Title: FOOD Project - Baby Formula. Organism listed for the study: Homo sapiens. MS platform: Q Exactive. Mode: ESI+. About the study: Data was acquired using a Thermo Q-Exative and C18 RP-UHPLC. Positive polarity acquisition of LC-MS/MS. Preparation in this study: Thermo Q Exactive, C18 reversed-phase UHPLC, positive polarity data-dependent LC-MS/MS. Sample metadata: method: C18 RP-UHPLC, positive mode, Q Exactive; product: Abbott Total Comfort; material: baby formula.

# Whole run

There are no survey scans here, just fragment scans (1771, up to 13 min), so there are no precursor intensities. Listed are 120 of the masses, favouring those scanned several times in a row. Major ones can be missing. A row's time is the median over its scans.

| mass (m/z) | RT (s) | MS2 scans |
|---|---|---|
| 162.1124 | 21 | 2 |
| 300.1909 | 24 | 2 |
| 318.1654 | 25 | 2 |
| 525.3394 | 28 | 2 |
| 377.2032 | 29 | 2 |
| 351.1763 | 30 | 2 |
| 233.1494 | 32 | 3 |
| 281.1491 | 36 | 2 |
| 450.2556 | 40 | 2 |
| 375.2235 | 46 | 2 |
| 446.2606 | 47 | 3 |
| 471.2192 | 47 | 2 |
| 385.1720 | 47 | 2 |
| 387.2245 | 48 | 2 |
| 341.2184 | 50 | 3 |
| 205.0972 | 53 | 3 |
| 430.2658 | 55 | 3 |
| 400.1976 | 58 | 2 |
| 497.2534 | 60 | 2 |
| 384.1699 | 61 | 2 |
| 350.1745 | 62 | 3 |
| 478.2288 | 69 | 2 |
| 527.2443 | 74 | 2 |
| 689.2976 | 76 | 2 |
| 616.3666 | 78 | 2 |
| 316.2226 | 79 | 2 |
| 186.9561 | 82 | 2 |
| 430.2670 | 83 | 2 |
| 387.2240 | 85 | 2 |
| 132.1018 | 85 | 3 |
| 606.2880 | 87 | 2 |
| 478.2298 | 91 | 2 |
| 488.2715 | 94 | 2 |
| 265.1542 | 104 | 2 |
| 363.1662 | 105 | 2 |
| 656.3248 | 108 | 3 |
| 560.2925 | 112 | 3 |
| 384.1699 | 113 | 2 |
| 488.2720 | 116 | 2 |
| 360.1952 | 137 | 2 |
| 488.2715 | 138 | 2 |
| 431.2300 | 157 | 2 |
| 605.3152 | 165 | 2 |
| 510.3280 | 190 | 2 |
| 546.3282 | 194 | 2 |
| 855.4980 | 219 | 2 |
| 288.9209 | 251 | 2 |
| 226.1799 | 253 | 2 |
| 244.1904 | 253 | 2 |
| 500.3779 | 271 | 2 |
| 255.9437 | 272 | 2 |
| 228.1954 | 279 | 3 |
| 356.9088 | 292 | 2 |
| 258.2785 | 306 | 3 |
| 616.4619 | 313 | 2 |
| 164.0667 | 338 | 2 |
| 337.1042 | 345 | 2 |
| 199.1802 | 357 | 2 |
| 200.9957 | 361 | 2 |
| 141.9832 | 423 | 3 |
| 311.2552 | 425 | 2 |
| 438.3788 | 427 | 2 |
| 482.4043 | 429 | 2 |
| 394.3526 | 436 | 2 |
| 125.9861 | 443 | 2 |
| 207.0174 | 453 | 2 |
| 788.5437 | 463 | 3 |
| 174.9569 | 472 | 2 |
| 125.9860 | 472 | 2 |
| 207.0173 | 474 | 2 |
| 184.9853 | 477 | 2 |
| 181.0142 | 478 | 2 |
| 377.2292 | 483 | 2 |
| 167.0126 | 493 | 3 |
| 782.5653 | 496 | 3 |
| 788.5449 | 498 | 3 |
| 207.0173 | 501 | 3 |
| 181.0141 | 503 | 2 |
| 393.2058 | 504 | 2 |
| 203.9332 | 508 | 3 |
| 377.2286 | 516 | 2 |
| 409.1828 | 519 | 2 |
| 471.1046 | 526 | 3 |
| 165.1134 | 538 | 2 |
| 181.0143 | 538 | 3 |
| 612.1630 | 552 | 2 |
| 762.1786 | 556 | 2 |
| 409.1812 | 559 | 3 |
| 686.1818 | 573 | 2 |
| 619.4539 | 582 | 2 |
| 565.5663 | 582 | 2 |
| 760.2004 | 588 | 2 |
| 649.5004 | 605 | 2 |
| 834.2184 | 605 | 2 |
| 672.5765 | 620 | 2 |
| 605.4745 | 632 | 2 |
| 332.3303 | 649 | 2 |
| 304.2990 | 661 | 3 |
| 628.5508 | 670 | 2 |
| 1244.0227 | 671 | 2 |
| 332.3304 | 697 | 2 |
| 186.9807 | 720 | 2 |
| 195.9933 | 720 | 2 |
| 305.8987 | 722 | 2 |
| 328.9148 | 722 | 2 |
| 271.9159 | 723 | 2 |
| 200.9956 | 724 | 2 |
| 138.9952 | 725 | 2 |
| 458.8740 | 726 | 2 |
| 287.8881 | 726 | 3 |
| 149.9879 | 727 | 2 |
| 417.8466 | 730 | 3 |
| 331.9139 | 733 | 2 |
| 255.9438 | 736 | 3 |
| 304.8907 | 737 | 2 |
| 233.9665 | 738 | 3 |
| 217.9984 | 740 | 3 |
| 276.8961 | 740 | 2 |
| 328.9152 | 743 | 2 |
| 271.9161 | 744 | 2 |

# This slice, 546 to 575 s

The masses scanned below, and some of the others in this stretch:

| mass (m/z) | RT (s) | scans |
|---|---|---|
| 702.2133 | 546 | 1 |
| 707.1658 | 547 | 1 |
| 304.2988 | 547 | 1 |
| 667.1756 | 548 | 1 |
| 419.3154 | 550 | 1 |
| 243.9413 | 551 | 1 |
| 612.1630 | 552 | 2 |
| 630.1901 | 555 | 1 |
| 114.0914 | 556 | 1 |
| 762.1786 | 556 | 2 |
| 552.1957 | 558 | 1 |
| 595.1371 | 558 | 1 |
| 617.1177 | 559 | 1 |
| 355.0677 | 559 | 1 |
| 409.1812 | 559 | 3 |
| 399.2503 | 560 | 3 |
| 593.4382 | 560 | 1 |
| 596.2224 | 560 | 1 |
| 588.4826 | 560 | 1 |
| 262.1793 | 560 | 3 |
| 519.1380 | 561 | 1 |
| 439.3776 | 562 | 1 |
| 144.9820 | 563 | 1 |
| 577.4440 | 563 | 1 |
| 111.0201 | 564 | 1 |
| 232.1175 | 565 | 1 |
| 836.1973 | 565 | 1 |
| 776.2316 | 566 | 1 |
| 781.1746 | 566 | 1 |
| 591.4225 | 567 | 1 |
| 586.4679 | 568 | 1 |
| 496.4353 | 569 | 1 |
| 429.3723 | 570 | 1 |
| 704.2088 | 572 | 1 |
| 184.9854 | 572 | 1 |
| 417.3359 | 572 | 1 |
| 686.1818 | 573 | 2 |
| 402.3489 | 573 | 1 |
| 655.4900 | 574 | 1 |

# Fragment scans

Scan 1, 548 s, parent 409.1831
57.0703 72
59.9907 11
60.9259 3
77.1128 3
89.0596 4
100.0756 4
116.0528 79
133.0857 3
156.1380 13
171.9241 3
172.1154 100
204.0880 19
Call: Low-mass fragments fit 156.1380 C9H18NO+, 57.0703 C4H9+.

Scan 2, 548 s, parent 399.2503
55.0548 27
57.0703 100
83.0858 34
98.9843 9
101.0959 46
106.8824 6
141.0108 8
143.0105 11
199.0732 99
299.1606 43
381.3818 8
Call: [M+H]+ of C18H39O7P, probably Tri(butoxyethyl)phosphate, CCCCOCCOP(=O)(OCCOCCCC)OCCOCCCC. Likely class: Organic phosphoric acids and derivatives.
Assigned peaks: 55.0548 C4H7+; 57.0703 C4H9+ from *CCCC; 83.0858 C6H11+; 98.9843 H4O4P+; 101.0959 C6H13O+ from *CCOCCCC; 143.0105 C2H8O5P+; 199.0732 C6H16O5P+; 299.1606 C12H28O6P+ from *OP(=O)(OCCOCCCC)OCCOCCCC
Chance of each structure for C18H39O7P [M+H]+: Tri(butoxyethyl)phosphate, CCCCOCCOP(=O)(OCCOCCCC)OCCOCCCC (0.80); none of these (0.20)

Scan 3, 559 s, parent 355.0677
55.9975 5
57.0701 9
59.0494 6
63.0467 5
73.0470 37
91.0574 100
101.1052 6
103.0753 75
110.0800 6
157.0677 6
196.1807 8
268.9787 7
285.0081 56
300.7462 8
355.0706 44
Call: Low-mass fragments fit 103.0753 C5H11O2+, 59.0494 C3H7O+, 57.0701 C4H9+.

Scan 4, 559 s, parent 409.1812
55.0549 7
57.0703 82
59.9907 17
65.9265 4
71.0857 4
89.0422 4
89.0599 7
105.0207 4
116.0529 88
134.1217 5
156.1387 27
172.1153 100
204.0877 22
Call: Low-mass fragments fit 156.1387 C9H18NO+, 89.0599 C4H9O2+, 57.0703 C4H9+, 55.0549 C4H7+.

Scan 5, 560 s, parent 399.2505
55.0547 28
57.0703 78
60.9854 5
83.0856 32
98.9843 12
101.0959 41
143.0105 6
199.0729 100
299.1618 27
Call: [M+H]+ of C18H39O7P, probably Tri(butoxyethyl)phosphate, CCCCOCCOP(=O)(OCCOCCCC)OCCOCCCC. Likely class: Organic phosphoric acids and derivatives.
Assigned peaks: 55.0547 C4H7+; 57.0703 C4H9+ from *CCCC; 83.0856 C6H11+; 98.9843 H4O4P+; 101.0959 C6H13O+ from *CCOCCCC; 143.0105 C2H8O5P+; 199.0729 C6H16O5P+; 299.1618 C12H28O6P+ from *OP(=O)(OCCOCCCC)OCCOCCCC
Chance of each structure for C18H39O7P [M+H]+: Tri(butoxyethyl)phosphate, CCCCOCCOP(=O)(OCCOCCCC)OCCOCCCC (0.80); none of these (0.20)

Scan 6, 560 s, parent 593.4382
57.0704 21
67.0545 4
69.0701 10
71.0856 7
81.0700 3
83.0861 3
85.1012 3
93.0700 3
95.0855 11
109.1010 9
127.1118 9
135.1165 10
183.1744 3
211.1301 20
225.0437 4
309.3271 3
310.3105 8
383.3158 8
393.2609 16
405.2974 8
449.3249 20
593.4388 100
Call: Tentative composition C33H62NaO7+.
Assigned peaks: 57.0704 C4H9+; 67.0545 C5H7+; 69.0701 C5H9+; 71.0856 C5H11+; 81.0700 C6H9+; 83.0861 C6H11+; 85.1012 C6H13+; 93.0700 C7H9+; 95.0855 C7H11+; 109.1010 C8H13+; 127.1118 C8H15O+; 135.1165 C10H15+; 183.1744 C12H23O+; 211.1301 C10H20NaO3+; 383.3158 C23H43O4+; 393.2609 C21H38NaO5+; 405.2974 C23H42NaO4+ (C10H20O3 lost); 449.3249 C25H46NaO5+ (C8H16O2 lost); 593.4388 C33H62NaO7+ (precursor)

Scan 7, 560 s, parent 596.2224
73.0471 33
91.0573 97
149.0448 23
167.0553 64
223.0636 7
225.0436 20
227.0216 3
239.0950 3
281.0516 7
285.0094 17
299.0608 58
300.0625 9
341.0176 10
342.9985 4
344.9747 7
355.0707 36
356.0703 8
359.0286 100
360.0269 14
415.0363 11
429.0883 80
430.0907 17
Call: Reads as siloxane background ion.

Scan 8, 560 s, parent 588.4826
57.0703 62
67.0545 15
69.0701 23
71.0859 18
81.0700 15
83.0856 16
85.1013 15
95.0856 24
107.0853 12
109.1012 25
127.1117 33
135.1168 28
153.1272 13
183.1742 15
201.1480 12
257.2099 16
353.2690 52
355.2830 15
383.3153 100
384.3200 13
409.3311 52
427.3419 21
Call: Tentative composition C33H66NO7+.
Assigned peaks: 57.0703 C4H9+; 67.0545 C5H7+; 69.0701 C5H9+; 71.0859 C5H11+; 81.0700 C6H9+; 83.0856 C6H11+; 85.1013 C6H13+; 95.0856 C7H11+; 107.0853 C8H11+; 109.1012 C8H13+; 127.1117 C8H15O+; 135.1168 C10H15+; 153.1272 C10H17O+; 183.1742 C12H23O+; 201.1480 C11H21O3+; 355.2830 C21H39O4+; 383.3153 C23H43O4+; 427.3419 C25H47O5+ (C8H19NO2 lost)

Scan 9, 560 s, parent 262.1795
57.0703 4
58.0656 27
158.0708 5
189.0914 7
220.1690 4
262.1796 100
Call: The ion is C16H24NO2+.
Assigned peaks: 57.0703 C4H9+; 58.0656 C3H8N+; 189.0914 C12H13O2+ (C4H11N lost); 220.1690 C14H22NO+ (C2H2O lost); 262.1796 C16H24NO2+ (precursor)

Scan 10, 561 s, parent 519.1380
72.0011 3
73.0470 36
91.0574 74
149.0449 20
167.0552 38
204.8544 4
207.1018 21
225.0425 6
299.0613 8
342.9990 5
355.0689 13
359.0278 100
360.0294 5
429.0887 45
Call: Reads as siloxane background ion.

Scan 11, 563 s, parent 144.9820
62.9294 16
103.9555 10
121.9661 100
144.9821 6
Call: Reads as inorganic or metal-containing ion.

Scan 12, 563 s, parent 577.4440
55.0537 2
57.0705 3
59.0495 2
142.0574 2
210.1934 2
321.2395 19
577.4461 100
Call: C33H62NaO6+; most likely C33H62O6 as [M+Na]+. No structure assigned.
Assigned peaks: 55.0537 C4H7+; 57.0705 C4H9+; 59.0495 C3H7O+; 321.2395 C18H34NaO3+; 577.4461 C33H62NaO6+ (precursor)

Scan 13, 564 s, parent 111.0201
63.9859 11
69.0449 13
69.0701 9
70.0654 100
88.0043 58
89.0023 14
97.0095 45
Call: No confident match or formula.

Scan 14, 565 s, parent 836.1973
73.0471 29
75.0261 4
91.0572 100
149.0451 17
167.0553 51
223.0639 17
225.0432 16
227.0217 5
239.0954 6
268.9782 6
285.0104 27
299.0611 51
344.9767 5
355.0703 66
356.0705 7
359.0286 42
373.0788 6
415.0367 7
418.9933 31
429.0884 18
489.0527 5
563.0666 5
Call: Reads as siloxane background ion.

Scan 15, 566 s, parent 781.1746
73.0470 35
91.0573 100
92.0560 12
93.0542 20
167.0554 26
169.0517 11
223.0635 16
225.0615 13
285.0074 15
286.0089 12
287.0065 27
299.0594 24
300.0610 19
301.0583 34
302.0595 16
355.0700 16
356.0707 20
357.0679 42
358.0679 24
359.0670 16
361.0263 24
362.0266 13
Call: Low-mass fragments fit 93.0542 C3H9O3+.

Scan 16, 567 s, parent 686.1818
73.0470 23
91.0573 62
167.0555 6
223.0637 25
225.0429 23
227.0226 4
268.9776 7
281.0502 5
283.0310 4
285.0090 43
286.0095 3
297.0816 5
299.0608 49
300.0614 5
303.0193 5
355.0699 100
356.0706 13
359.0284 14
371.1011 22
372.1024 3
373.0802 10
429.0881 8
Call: Reads as siloxane background ion.

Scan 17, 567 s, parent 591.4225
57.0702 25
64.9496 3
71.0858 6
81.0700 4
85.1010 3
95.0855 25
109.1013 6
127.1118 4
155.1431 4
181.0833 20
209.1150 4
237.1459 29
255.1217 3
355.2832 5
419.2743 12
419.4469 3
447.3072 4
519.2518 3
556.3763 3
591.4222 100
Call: Tentative composition C33H60NaO7+.
Assigned peaks: 57.0702 C4H9+; 71.0858 C5H11+; 81.0700 C6H9+; 85.1010 C6H13+; 95.0855 C7H11+; 109.1013 C8H13+; 127.1118 C8H15O+; 155.1431 C10H19O+; 181.0833 C8H14NaO3+; 209.1150 C10H18NaO3+; 237.1459 C12H22NaO3+; 255.1217 C13H19O5+; 447.3072 C25H44NaO5+ (C8H16O2 lost); 591.4222 C33H60NaO7+ (precursor)

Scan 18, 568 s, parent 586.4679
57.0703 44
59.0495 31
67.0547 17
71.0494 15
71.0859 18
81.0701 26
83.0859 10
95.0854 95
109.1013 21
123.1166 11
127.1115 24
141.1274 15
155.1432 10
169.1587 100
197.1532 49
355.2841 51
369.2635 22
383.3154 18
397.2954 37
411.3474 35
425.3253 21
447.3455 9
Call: Tentative composition C33H64NO7+.
Assigned peaks: 57.0703 C4H9+; 59.0495 C3H7O+; 67.0547 C5H7+; 71.0494 C4H7O+; 71.0859 C5H11+; 81.0701 C6H9+; 83.0859 C6H11+; 95.0854 C7H11+; 109.1013 C8H13+; 123.1166 C9H15+; 127.1115 C8H15O+; 141.1274 C9H17O+; 155.1432 C10H19O+; 169.1587 C11H21O+; 197.1532 C12H21O2+; 355.2841 C21H39O4+; 369.2635 C21H37O5+; 383.3154 C23H43O4+; 397.2954 C23H41O5+ (C10H23NO2 lost); 411.3474 C25H47O4+ (C8H17NO3 lost); 425.3253 C25H45O5+ (C8H19NO2 lost)

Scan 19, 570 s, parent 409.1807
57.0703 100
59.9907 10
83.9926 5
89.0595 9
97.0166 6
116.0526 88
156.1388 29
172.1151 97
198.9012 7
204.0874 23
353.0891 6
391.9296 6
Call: Low-mass fragments fit 156.1388 C9H18NO+, 89.0595 C4H9O2+, 57.0703 C4H9+.

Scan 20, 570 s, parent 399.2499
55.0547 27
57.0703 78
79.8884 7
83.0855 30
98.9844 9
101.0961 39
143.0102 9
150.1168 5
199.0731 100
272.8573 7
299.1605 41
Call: [M+H]+ of C18H39O7P, probably Tri(butoxyethyl)phosphate, CCCCOCCOP(=O)(OCCOCCCC)OCCOCCCC. Likely class: Organic phosphoric acids and derivatives.
Assigned peaks: 55.0547 C4H7+; 57.0703 C4H9+ from *CCCC; 83.0855 C6H11+; 98.9844 H4O4P+; 101.0961 C6H13O+ from *CCOCCCC; 143.0102 C2H8O5P+; 199.0731 C6H16O5P+; 299.1605 C12H28O6P+ from *OP(=O)(OCCOCCCC)OCCOCCCC
Chance of each structure for C18H39O7P [M+H]+: Tri(butoxyethyl)phosphate, CCCCOCCOP(=O)(OCCOCCCC)OCCOCCCC (0.80); none of these (0.20)

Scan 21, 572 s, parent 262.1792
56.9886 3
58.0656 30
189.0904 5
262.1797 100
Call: The ion is C16H24NO2+. This scan alone may not settle the call.
Assigned peaks: 58.0656 C3H8N+; 189.0904 C12H13O2+ (C4H11N lost); 262.1797 C16H24NO2+ (precursor)

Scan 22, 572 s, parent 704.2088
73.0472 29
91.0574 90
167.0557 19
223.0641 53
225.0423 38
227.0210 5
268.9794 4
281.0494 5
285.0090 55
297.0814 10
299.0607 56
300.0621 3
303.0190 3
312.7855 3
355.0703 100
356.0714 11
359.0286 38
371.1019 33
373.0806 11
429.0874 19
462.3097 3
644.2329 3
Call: Reads as siloxane background ion.

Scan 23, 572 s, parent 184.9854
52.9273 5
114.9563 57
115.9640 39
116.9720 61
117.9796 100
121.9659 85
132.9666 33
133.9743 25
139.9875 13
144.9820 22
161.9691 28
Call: Reads as inorganic or metal-containing ion.

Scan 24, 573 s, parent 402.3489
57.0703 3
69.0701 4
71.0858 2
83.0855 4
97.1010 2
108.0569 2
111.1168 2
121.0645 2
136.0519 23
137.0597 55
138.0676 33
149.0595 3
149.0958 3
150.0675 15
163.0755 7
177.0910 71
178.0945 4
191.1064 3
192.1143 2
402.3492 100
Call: Low-mass fragments fit 83.0855 C6H11+, 69.0701 C5H9+.

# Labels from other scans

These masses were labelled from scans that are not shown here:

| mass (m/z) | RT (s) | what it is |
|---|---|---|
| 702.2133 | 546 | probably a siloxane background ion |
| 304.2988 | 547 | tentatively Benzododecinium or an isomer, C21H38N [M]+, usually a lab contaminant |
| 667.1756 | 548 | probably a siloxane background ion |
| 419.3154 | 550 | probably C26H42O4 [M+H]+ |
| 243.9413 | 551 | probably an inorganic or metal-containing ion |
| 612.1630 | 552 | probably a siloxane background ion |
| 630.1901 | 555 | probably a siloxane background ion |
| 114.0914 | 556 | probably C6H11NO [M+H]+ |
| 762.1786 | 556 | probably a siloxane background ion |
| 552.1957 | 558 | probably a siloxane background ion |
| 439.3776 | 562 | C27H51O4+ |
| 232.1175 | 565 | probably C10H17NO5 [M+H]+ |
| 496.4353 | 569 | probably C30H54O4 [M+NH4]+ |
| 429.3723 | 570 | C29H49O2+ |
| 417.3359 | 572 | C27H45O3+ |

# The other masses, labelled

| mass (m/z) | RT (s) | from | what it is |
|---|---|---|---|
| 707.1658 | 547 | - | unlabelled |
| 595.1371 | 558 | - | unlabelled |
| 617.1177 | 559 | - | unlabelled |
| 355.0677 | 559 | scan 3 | unlabelled |
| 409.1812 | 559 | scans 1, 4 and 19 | unlabelled |
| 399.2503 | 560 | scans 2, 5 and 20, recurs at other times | likely Tri(butoxyethyl)phosphate, C18H39O7P [M+H]+, usually a lab contaminant (perhaps background, or a peak's tail) |
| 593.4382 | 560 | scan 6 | tentatively C33H62NaO7+ |
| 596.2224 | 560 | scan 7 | probably a siloxane background ion |
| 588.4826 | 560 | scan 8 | tentatively C33H66NO7+ |
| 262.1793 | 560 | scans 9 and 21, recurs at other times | C16H24NO2+ (perhaps background, or a peak's tail) |
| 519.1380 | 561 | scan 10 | probably a siloxane background ion |
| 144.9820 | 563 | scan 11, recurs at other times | probably an inorganic or metal-containing ion (perhaps background, or a peak's tail) |
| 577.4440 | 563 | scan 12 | probably C33H62O6 [M+Na]+ |
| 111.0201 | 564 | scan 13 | unlabelled |
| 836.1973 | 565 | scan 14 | probably a siloxane background ion |
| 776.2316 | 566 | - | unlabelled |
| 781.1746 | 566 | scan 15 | unlabelled |
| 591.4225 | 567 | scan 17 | tentatively C33H60NaO7+ |
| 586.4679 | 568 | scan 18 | tentatively C33H64NO7+ |
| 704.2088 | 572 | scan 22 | probably a siloxane background ion |
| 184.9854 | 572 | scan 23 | probably an inorganic or metal-containing ion |
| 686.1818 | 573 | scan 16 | probably a siloxane background ion |
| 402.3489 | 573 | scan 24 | unlabelled |
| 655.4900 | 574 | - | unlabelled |